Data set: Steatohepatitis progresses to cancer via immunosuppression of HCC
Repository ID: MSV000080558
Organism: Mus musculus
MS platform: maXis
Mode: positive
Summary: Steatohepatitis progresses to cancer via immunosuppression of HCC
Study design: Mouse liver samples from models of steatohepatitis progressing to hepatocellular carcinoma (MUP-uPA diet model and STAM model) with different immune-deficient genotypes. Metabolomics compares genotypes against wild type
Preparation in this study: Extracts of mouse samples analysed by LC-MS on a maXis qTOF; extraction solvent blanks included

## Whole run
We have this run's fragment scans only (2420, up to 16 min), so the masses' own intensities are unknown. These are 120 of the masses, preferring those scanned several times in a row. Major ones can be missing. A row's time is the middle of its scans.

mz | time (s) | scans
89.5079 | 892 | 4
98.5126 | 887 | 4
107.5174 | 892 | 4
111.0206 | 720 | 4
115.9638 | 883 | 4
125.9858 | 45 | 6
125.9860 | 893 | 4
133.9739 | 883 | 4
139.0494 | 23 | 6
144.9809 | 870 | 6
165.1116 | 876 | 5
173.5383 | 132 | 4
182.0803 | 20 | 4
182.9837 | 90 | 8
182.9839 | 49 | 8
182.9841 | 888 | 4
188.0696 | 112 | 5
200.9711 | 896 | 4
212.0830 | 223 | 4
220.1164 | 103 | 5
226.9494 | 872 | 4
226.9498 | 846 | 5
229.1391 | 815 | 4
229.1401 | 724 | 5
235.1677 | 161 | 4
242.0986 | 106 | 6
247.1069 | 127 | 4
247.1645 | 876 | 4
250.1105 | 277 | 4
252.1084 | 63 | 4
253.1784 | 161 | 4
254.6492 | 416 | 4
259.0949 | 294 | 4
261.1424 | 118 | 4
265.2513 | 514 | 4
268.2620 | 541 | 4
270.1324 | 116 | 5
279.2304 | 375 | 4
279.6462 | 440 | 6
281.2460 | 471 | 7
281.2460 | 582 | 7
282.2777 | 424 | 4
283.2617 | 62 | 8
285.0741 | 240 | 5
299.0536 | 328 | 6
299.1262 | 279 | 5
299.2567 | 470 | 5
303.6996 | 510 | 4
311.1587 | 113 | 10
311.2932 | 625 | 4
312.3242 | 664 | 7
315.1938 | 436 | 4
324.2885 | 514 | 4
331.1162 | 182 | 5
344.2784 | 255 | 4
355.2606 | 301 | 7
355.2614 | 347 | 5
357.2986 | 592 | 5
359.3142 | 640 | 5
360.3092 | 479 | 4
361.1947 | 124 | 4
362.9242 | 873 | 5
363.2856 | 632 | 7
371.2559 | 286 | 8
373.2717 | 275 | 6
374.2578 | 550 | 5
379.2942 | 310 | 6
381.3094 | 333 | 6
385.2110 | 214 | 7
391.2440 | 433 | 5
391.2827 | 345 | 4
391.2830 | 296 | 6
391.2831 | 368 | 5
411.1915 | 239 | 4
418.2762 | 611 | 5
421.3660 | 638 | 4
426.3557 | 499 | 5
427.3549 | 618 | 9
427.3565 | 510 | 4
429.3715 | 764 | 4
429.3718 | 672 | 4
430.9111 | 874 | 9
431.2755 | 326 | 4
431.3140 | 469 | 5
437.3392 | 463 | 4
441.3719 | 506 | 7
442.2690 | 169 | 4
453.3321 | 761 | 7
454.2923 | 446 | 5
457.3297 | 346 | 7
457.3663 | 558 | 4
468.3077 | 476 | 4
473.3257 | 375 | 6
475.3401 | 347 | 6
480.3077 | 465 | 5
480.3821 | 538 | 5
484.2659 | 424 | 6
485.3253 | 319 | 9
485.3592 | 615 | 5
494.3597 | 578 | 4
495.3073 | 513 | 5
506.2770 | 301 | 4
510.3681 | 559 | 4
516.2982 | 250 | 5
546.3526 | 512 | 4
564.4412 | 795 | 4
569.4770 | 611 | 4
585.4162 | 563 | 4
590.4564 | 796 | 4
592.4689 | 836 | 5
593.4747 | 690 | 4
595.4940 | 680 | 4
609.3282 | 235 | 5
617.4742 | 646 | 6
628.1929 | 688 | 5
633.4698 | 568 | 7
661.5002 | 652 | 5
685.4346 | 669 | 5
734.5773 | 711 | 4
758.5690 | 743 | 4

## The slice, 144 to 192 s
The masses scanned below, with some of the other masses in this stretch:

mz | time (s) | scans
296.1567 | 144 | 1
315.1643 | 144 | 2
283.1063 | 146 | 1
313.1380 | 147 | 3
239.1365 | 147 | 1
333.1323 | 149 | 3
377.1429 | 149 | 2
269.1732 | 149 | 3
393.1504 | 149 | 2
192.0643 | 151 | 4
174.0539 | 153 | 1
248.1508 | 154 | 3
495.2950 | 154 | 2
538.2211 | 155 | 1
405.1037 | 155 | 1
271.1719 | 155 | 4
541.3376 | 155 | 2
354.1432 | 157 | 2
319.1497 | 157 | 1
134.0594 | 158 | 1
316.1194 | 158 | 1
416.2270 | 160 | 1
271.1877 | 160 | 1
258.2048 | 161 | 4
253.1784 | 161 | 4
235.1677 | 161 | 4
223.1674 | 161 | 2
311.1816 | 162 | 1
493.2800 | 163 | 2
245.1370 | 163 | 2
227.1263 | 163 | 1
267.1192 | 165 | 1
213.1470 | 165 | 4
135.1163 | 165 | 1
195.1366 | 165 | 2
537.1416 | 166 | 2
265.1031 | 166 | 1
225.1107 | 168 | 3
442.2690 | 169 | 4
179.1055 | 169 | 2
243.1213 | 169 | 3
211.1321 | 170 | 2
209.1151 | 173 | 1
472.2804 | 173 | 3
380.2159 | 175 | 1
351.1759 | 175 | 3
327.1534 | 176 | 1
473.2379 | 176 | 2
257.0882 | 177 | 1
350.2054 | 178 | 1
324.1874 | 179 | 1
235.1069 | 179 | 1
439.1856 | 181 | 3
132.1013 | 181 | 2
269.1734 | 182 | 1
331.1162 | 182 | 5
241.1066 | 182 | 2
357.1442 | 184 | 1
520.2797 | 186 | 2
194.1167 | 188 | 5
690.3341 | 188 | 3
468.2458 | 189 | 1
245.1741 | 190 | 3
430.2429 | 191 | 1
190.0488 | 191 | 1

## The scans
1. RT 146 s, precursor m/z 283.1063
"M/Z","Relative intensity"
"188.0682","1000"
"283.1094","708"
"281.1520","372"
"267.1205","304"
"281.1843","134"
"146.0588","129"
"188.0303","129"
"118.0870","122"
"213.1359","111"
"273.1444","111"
No annotation.

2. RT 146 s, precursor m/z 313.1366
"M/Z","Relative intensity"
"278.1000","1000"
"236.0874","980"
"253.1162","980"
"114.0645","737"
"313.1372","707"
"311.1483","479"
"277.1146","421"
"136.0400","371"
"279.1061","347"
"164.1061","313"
Ion formula probably C14H21N2O6+. A better scan would help confirm this.

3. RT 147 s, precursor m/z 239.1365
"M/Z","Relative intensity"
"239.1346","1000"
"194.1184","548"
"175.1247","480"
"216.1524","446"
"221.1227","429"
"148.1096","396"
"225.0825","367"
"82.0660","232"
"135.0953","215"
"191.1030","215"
Not annotated.

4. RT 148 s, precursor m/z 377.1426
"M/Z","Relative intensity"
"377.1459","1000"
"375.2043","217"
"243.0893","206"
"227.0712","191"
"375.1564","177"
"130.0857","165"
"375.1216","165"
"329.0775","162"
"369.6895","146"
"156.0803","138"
Ion formula C17H21N4O6+; adduct and structure open. A better scan would help confirm this.

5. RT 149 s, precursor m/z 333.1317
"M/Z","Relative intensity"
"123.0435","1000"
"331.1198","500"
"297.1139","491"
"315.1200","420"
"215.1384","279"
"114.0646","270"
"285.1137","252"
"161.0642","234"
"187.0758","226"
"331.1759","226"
Ion formula probably C18H21O6+.

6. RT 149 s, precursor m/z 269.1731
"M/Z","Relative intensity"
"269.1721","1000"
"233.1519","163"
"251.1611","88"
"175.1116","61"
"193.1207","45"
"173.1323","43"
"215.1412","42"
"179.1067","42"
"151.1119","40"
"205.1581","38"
The ion is best explained as C15H25O4+.
Fragment ions:
- 269.1721 precursor
- 251.1611 C15H23O3+ (loss of H2O)
- 233.1519 C15H21O2+ (loss of 2 H2O)
- 215.1412 C15H19O+ (loss of 3 H2O)
- 205.1581 C14H21O+ (loss of CH2O2 + H2O)
- 193.1207 C12H17O2+ (loss of C3H8O2)
- 179.1067 C11H15O2+ (loss of C4H10O2)
- 175.1116 C12H15O+
- 173.1323 C13H17+
- 151.1119 C10H15O+

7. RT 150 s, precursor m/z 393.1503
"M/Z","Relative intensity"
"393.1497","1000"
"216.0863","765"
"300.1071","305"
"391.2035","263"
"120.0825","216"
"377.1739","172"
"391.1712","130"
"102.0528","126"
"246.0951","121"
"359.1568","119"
[M+H]+ of C16H20N6O6; best candidate, uncertain: COC(=O)NC(C(=O)OC)C(O)Cc1c(C)nc2n(C)c3nc[nH]c3c(=O)n12. A better scan would help confirm this.
Possible structures for C16H20N6O6 [M+H]+ (probability):
- COC(=O)NC(C(=O)OC)C(O)Cc1c(C)nc2n(C)c3nc[nH]c3c(=O)n12, p=0.61
- something else, p=0.39
Fragment ions:
- 393.1497 precursor
- 300.1071 C14H14N5O3+ (loss of C2H7NO3)
- 246.0951 C10H16NO6+

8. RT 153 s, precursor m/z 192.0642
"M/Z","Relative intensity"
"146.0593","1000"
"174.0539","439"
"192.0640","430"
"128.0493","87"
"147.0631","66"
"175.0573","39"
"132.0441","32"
Ion formula C10H10NO3+; adduct and structure open.
Fragment ions:
- 192.0640 precursor
- 174.0539 C10H8NO2+ (loss of H2O)
- 146.0593 C9H8NO+ (loss of CH2O2)
- 128.0493 C9H6N+ (loss of CH2O2 + H2O)

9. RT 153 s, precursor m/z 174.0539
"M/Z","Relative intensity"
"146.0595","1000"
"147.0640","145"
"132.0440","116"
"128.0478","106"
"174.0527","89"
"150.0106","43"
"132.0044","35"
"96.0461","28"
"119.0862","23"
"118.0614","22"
Ion formula C10H8NO2+; adduct and structure open.
Possible structures (probability):
- (2-oxo-2,3-dihydro-1H-indol-3-yl)acetic acid, O=C(O)CC1C(O)=Nc2ccccc21 as [M+H-H2O]+, p=0.26
- N-Phenylmaleimide, O=C1C=CC(=O)N1c1ccccc1 as [M+H]+, p=0.04
- something else, p=0.70
Fragment ions:
- 174.0527 precursor
- 146.0595 C9H8NO+ (loss of CO)
- 132.0440 C8H6NO+ (loss of C2H2O)
- 128.0478 C9H6N+ (loss of CH2O2)

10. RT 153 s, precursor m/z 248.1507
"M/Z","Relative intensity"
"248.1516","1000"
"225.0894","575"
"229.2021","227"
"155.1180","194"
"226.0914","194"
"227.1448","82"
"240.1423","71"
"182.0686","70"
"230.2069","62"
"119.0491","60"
Fragments with one fitting formula: 155.1180 C8H15N2O+.

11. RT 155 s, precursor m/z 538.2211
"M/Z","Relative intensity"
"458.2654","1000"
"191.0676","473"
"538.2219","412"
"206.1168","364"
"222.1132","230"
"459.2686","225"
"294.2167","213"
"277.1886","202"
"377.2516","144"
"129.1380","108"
C25H36N3O8S+; most likely C25H35N3O8S as [M+H]+. No structure assigned. A better scan would help confirm this.
Fragment ions:
- 538.2219 precursor
- 458.2654 C25H36N3O5+ (loss of SO3)
- 377.2516 C22H35NO4+•
- 294.2167 C16H28N3O2+
- 277.1886 C16H25N2O2+
- 222.1132 C9H20NO3S+
- 206.1168 C12H16NO2+
- 191.0676 C9H9N3O2+•
- 129.1380 C7H17N2+

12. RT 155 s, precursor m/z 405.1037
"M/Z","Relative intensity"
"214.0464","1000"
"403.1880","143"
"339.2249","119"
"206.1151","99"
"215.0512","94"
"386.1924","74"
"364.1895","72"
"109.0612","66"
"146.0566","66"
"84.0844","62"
[2M+Na]+ of C10H9NO3; best candidate, uncertain: (2-oxo-2,3-dihydro-1H-indol-3-yl)acetic acid, O=C(O)CC1C(O)=Nc2ccccc21. This ion alone may not settle the call.
Fragment ions:
- 214.0464 C10H9NNaO3+
- 146.0566 C7H9NNaO+

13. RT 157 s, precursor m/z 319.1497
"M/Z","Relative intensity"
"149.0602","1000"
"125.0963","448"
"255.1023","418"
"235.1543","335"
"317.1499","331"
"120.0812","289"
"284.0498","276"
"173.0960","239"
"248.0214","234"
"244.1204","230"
Fragments with one fitting formula: 125.0963 C8H13O+.

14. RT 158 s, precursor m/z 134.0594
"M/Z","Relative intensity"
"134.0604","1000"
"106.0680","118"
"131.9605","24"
Ion formula probably C8H8NO+. A better scan would help confirm this.

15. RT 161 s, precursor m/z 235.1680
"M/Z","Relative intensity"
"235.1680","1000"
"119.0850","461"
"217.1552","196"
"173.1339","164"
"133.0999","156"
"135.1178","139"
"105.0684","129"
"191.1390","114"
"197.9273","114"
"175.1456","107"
Mass differences fit C2H4O2 to 175.1456. Fragments with one fitting formula: 133.0999 C10H13+, 119.0850 C9H11+.

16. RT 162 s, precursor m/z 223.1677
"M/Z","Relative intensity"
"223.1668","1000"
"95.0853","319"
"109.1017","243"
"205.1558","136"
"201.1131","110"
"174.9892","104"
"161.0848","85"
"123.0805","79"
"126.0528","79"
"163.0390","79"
Mass differences fit H2O to 205.1558. Fragments with one fitting formula: 123.0805 C8H11O+, 95.0853 C7H11+.

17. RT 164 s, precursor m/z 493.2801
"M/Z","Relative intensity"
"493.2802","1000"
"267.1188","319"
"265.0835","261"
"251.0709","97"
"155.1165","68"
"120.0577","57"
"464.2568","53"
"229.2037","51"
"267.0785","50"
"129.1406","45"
Not annotated.

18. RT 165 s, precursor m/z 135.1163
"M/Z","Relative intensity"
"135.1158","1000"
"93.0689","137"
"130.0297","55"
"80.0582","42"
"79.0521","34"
Ion formula C10H15+; adduct and structure open. Possibly formed in the source.
Fragment ions:
- 135.1158 precursor
- 93.0689 C7H9+ (loss of C3H6)

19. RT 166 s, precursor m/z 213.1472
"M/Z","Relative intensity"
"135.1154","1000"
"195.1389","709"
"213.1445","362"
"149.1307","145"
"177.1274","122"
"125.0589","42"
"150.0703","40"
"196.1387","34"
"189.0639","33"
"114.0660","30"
C12H21O3+; most likely C12H20O3 as [M+H]+. No structure assigned. A better scan would help confirm this.
Possible structures for C12H20O3 [M+H]+ (probability):
- cucurbic acid, CCC=CCC1C(O)CCC1CC(=O)O, p=0.44
- CCC=CCC1CCC(O)C1CC(=O)O, p=0.04
- CCCCCC12OC(=O)CC1CCC2O, p=0.03
- something else, p=0.49
Fragment ions:
- 177.1274 C12H17O+ (loss of 2 H2O)
- 149.1307 C11H17+ (loss of CH2O2 + H2O)
- 135.1154 C10H15+ (loss of C2H6O3)
- 125.0589 C7H9O2+ (loss of C5H12O)

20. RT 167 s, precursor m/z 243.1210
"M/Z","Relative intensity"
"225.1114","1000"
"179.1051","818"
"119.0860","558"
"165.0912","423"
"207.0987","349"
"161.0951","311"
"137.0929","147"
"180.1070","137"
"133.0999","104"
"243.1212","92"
C12H19O5+; most likely C12H18O5 as [M+H]+. No structure assigned.
Possible structures for C12H18O5 [M+H]+ (probability):
- O=C(O)CCC12CCCCC1(O)OC(=O)CC2, p=0.10
- O=C(O)CCC1(CCC(=O)O)CCCCC1=O, p=0.09
- O=C(O)CCCCC1C(=O)CCC1CC(=O)O (in silico), p=0.07
- CC1CCC(CC(=O)O)C(CCC(=O)O)C1=O, p=0.05
- 3-[3-(2-carboxyethyl)-2-oxocyclohexyl]propanoic acid, O=C(O)CCC1CCCC(CCC(=O)O)C1=O, p=0.04
- something else, p=0.65
Fragment ions:
- 243.1212 precursor
- 225.1114 C12H17O4+ (loss of H2O)
- 179.1051 C11H15O2+ (loss of CH2O2 + H2O)
- 165.0912 C10H13O2+ (loss of C2H6O3)
- 161.0951 C11H13O+
- 133.0999 C10H13+

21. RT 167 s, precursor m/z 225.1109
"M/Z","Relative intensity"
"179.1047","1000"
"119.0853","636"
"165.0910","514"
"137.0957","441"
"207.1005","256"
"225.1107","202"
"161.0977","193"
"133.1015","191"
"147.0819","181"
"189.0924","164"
Elutes with scan 20, and the two masses fit one molecule, C12H18O5, as [M+H]+ there and [M+H-H2O]+ here. The ion is then C12H17O4+.
Fragment ions:
- 225.1107 precursor
- 207.1005 C12H15O3+ (loss of H2O)
- 179.1047 C11H15O2+ (loss of CH2O2)
- 165.0910 C10H13O2+ (loss of C2H4O2)
- 137.0957 C9H13O+ (loss of C3H4O3)
- 133.1015 C10H13+ (loss of C2H4O4)
- 119.0853 C9H11+

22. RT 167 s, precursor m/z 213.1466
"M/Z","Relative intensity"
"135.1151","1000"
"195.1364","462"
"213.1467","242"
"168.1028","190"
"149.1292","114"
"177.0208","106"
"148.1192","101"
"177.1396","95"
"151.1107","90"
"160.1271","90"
C12H21O3+; most likely C12H20O3 as [M+H]+. No structure assigned.
Possible structures for C12H20O3 [M+H]+ (probability):
- Dihydrojasmonic Acid, CCCCCC1C(=O)CCC1CC(=O)O, p=0.10
- [(5S)-5-hydroxy-1,4,4-trimethylcyclohept-2-en-1-yl] acetate, CC(=O)OC1(C)C=CC(C)(C)C(O)CC1, p=0.07
- something else, p=0.83
Fragment ions:
- 213.1467 precursor
- 195.1364 C12H19O2+ (loss of H2O)
- 151.1107 C10H15O+ (loss of C2H6O2)
- 135.1151 C10H15+ (loss of C2H6O3)

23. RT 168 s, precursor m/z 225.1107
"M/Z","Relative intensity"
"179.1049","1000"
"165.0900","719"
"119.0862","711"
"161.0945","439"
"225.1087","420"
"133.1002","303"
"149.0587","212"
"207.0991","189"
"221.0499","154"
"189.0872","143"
Elutes with scan 20, and the two masses fit one molecule, C12H18O5, as [M+H]+ there and [M+H-H2O]+ here. The ion is then C12H17O4+.
Fragment ions:
- 225.1087 precursor
- 207.0991 C12H15O3+ (loss of H2O)
- 179.1049 C11H15O2+ (loss of CH2O2)
- 165.0900 C10H13O2+ (loss of C2H4O2)
- 161.0945 C11H13O+ (loss of CH2O2 + H2O)
- 149.0587 C9H9O2+ (loss of C3H8O2)
- 133.1002 C10H13+ (loss of C2H4O4)

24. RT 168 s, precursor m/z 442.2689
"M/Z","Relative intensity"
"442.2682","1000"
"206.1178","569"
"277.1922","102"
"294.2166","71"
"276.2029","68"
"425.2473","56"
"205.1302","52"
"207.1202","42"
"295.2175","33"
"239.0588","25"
C25H36N3O4+; most likely C25H35N3O4 as [M+H]+. No structure assigned. Likely class: Phenols.
Possible structures for C25H35N3O4 [M+H]+ (probability):
- NCCCCN(CCCNC(=O)CCc1ccc(O)cc1)C(=O)CCc1ccc(O)cc1 (in silico), p=0.11
- O=C(CCc1ccc(O)cc1)NCCCCNCCCNC(=O)CCc1ccc(O)cc1 (in silico), p=0.05
- something else, p=0.84
Fragment ions:
- 442.2682 precursor
- 294.2166 C16H28N3O2+
- 277.1922 C21H25+
- 206.1178 C12H16NO2+

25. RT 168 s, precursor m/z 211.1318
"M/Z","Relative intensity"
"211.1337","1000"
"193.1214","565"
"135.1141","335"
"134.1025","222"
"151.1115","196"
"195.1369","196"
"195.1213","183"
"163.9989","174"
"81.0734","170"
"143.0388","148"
Mass differences fit H2O to 193.1214, C2H4O2 to 151.1115. Fragments with one fitting formula: 151.1115 C10H15O+.

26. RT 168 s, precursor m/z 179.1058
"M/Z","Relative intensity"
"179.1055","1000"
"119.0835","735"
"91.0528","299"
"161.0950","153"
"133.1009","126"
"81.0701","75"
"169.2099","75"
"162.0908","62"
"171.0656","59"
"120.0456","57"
Ion formula C11H15O2+; adduct and structure open. A better scan would help confirm this.

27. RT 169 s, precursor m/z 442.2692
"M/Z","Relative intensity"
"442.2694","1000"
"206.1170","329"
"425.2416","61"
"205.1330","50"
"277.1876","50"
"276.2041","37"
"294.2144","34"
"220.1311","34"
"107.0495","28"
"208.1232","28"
C25H36N3O4+; most likely C25H35N3O4 as [M+H]+. No structure assigned. Likely class: Phenols.
Possible structures for C25H35N3O4 [M+H]+ (probability):
- NCCCCN(CCCNC(=O)CCc1ccc(O)cc1)C(=O)CCc1ccc(O)cc1 (in silico), p=0.11
- O=C(CCc1ccc(O)cc1)NCCCCNCCCNC(=O)CCc1ccc(O)cc1 (in silico), p=0.05
- something else, p=0.84
Fragment ions:
- 442.2694 precursor
- 425.2416 C25H33N2O4+ (loss of NH3)
- 294.2144 C16H28N3O2+
- 277.1876 C16H25N2O2+
- 276.2041 C16H26N3O+
- 220.1311 C13H18NO2+
- 206.1170 C12H16NO2+
- 205.1330 C12H17N2O+
- 107.0495 C7H7O+

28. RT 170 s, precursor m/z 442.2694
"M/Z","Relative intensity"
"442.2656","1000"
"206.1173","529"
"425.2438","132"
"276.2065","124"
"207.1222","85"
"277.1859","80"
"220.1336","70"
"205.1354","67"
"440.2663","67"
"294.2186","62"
Ion formula probably C25H36N3O4+.
Fragment ions:
- 442.2656 precursor
- 425.2438 C25H33N2O4+ (loss of NH3)
- 294.2186 C21H28N+
- 206.1173 C12H16NO2+

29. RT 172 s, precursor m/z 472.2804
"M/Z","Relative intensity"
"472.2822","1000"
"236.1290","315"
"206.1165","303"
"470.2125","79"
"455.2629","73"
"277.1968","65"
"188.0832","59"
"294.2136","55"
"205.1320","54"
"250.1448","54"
Unassigned.

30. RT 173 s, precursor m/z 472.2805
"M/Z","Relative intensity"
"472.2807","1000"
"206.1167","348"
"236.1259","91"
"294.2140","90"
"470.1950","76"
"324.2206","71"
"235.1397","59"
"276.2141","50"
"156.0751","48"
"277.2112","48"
Ranked ion formulas (unconfirmed): C23H42N3O5S+ 0.10.

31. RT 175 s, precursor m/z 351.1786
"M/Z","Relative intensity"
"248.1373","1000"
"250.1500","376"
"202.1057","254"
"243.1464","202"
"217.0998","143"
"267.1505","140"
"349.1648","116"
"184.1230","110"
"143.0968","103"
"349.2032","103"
Ion formula probably C19H27O6+. The call may need more than this one scan. Much of the strong signal is not assigned to this ion.

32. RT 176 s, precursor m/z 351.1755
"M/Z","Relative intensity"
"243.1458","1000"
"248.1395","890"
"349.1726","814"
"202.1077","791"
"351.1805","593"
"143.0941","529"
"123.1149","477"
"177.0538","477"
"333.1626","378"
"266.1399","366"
Mass differences fit H2O to 333.1626.

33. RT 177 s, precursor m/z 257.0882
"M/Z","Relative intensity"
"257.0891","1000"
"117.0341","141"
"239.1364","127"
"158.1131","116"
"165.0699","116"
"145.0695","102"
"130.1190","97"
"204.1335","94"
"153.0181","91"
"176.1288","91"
Ion formula C12H14N2NaO3+; adduct and structure open. This ion alone may not settle the call.

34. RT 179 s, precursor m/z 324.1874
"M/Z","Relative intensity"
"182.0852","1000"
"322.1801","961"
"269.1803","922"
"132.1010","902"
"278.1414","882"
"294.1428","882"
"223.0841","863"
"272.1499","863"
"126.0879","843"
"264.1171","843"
Ion formula probably C14H27N3NaO4+. This ion alone may not settle the call.

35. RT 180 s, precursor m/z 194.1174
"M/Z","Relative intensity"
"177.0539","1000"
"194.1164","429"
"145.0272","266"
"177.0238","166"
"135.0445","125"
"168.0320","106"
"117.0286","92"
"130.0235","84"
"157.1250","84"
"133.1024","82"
Ion formula probably C11H16NO2+. Much of the strong signal is not assigned to this ion.

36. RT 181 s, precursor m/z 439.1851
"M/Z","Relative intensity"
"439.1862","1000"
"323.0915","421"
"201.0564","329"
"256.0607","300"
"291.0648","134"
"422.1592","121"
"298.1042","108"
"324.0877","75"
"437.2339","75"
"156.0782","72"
Ion formula probably C24H27N2O6+.
Fragment ions:
- 439.1862 precursor
- 422.1592 C24H24NO6+ (loss of NH3)
- 324.0877 C21H12N2O2+•
- 298.1042 C17H16NO4+
- 291.0648 C18H11O4+
- 256.0607 C14H10NO4+

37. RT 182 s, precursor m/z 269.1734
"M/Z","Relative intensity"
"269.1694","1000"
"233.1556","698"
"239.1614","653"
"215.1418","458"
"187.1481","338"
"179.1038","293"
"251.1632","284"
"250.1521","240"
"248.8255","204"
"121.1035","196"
Mass differences fit H2O to 251.1632, CH2O to 239.1614, 3 H2O to 215.1418.

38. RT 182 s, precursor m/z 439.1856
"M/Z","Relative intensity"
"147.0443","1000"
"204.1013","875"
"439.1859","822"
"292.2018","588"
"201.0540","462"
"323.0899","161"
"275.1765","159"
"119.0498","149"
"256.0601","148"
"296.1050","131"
Ion formula probably C24H27N2O6+. A better scan would help confirm this.
Fragment ions:
- 439.1859 precursor
- 323.0899 C19H15O5+
- 296.1050 C21H14NO+
- 275.1765 C21H23+
- 256.0601 C14H10NO4+
- 204.1013 C12H14NO2+
- 201.0540 C12H9O3+

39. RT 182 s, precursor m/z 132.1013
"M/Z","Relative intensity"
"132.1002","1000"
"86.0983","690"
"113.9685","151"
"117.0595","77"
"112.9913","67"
Ion formula C6H14NO2+; adduct and structure open.

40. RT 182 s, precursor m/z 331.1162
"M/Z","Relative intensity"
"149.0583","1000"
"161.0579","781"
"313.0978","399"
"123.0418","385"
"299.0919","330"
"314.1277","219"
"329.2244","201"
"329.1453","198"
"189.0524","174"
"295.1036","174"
No annotation.

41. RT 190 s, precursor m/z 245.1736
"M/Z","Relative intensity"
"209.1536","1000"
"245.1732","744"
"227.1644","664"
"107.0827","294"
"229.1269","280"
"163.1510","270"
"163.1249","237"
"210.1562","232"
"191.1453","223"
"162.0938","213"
Ion formula C13H25O4+; adduct and structure open. Much of the strong signal is not assigned to this ion.

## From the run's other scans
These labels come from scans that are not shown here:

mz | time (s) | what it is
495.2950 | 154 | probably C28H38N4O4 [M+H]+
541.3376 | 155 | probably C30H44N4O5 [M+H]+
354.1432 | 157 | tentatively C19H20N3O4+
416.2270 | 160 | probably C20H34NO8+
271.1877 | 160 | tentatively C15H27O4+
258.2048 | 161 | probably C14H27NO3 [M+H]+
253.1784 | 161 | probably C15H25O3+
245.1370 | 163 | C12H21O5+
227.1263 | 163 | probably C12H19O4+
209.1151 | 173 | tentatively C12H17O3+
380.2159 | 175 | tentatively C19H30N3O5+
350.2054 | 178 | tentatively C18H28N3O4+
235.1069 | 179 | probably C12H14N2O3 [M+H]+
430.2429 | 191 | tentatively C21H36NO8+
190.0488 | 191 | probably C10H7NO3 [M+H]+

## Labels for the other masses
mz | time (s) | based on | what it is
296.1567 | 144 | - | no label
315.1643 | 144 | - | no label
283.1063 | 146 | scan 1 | no label
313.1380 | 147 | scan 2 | tentatively C14H21N2O6+
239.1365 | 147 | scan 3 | no label
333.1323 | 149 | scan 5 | tentatively C18H21O6+
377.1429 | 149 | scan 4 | probably C17H21N4O6+
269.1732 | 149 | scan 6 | C15H25O4+
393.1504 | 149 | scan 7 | tentatively COC(=O)NC(C(=O)OC)C(O)Cc1c(C)nc2n(C)c3nc[nH]c3c(=O)n12, C16H20N6O6 [M+H]+
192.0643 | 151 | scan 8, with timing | probably [M+H]+ of the molecule that gives 405.1037 (tentatively (2-oxo-2,3-dihydro-1H-indol-3-yl)acetic acid)
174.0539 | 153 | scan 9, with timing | probably [M+H-H2O]+ of the molecule that gives 405.1037 (tentatively (2-oxo-2,3-dihydro-1H-indol-3-yl)acetic acid)
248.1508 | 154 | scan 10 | no label
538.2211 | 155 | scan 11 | probably C25H35N3O8S [M+H]+
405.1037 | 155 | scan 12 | tentatively (2-oxo-2,3-dihydro-1H-indol-3-yl)acetic acid, C10H9NO3 [2M+Na]+
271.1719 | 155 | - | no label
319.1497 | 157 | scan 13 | no label
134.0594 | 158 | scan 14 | tentatively C8H8NO+
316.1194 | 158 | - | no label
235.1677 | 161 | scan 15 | no label
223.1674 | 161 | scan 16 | no label
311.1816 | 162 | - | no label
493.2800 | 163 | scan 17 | no label
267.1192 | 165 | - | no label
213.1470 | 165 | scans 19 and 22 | probably C12H20O3 [M+H]+
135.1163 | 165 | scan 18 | C10H15+
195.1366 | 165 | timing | probably [M+H-H2O]+ of the molecule that gives 213.1470 (C12H20O3)
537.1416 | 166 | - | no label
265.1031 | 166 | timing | probably [M+Na]+ of the molecule that gives 243.1213 (C12H18O5)
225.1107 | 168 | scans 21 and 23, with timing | probably [M+H-H2O]+ of the molecule that gives 243.1213 (C12H18O5)
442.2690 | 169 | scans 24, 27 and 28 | probably C25H35N3O4 [M+H]+
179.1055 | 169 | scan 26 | probably C11H15O2+
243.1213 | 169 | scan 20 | probably C12H18O5 [M+H]+
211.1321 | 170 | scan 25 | no label
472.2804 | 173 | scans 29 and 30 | no label
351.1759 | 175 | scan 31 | tentatively C19H27O6+ (the spectrum may be mixed)
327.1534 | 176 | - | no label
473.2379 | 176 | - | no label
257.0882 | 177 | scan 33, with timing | probably [M+Na]+ of the molecule that gives 235.1069 (C12H14N2O3)
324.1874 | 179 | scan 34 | tentatively C14H27N3NaO4+
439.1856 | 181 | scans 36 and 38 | tentatively C24H27N2O6+
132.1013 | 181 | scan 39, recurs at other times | probably C6H14NO2+ (perhaps background, or a peak's tail)
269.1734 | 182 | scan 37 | no label
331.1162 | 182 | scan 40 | no label
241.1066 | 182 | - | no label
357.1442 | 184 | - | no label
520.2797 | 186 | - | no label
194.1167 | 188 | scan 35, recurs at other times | tentatively C11H16NO2+ (the spectrum may be mixed) (perhaps background, or a peak's tail)
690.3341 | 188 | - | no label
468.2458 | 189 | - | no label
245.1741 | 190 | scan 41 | probably C13H25O4+ (the spectrum may be mixed)

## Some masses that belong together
- At 155 s, 3 masses probably come from one molecule, tentatively (2-oxo-2,3-dihydro-1H-indol-3-yl)acetic acid (C10H9NO3): 405.1037 [2M+Na]+, 192.0643 [M+H]+ and 174.0539 [M+H-H2O]+.
- At 165 s, 2 masses probably come from one molecule, C12H20O3: 213.1470 [M+H]+ and 195.1366 [M+H-H2O]+.
- At 169 s, 3 masses probably come from one molecule, C12H18O5: 243.1213 [M+H]+, 265.1031 [M+Na]+ and 225.1107 [M+H-H2O]+.
- At 179 s, 2 masses probably come from one molecule, C12H14N2O3: 235.1069 [M+H]+ and 257.0882 [M+Na]+.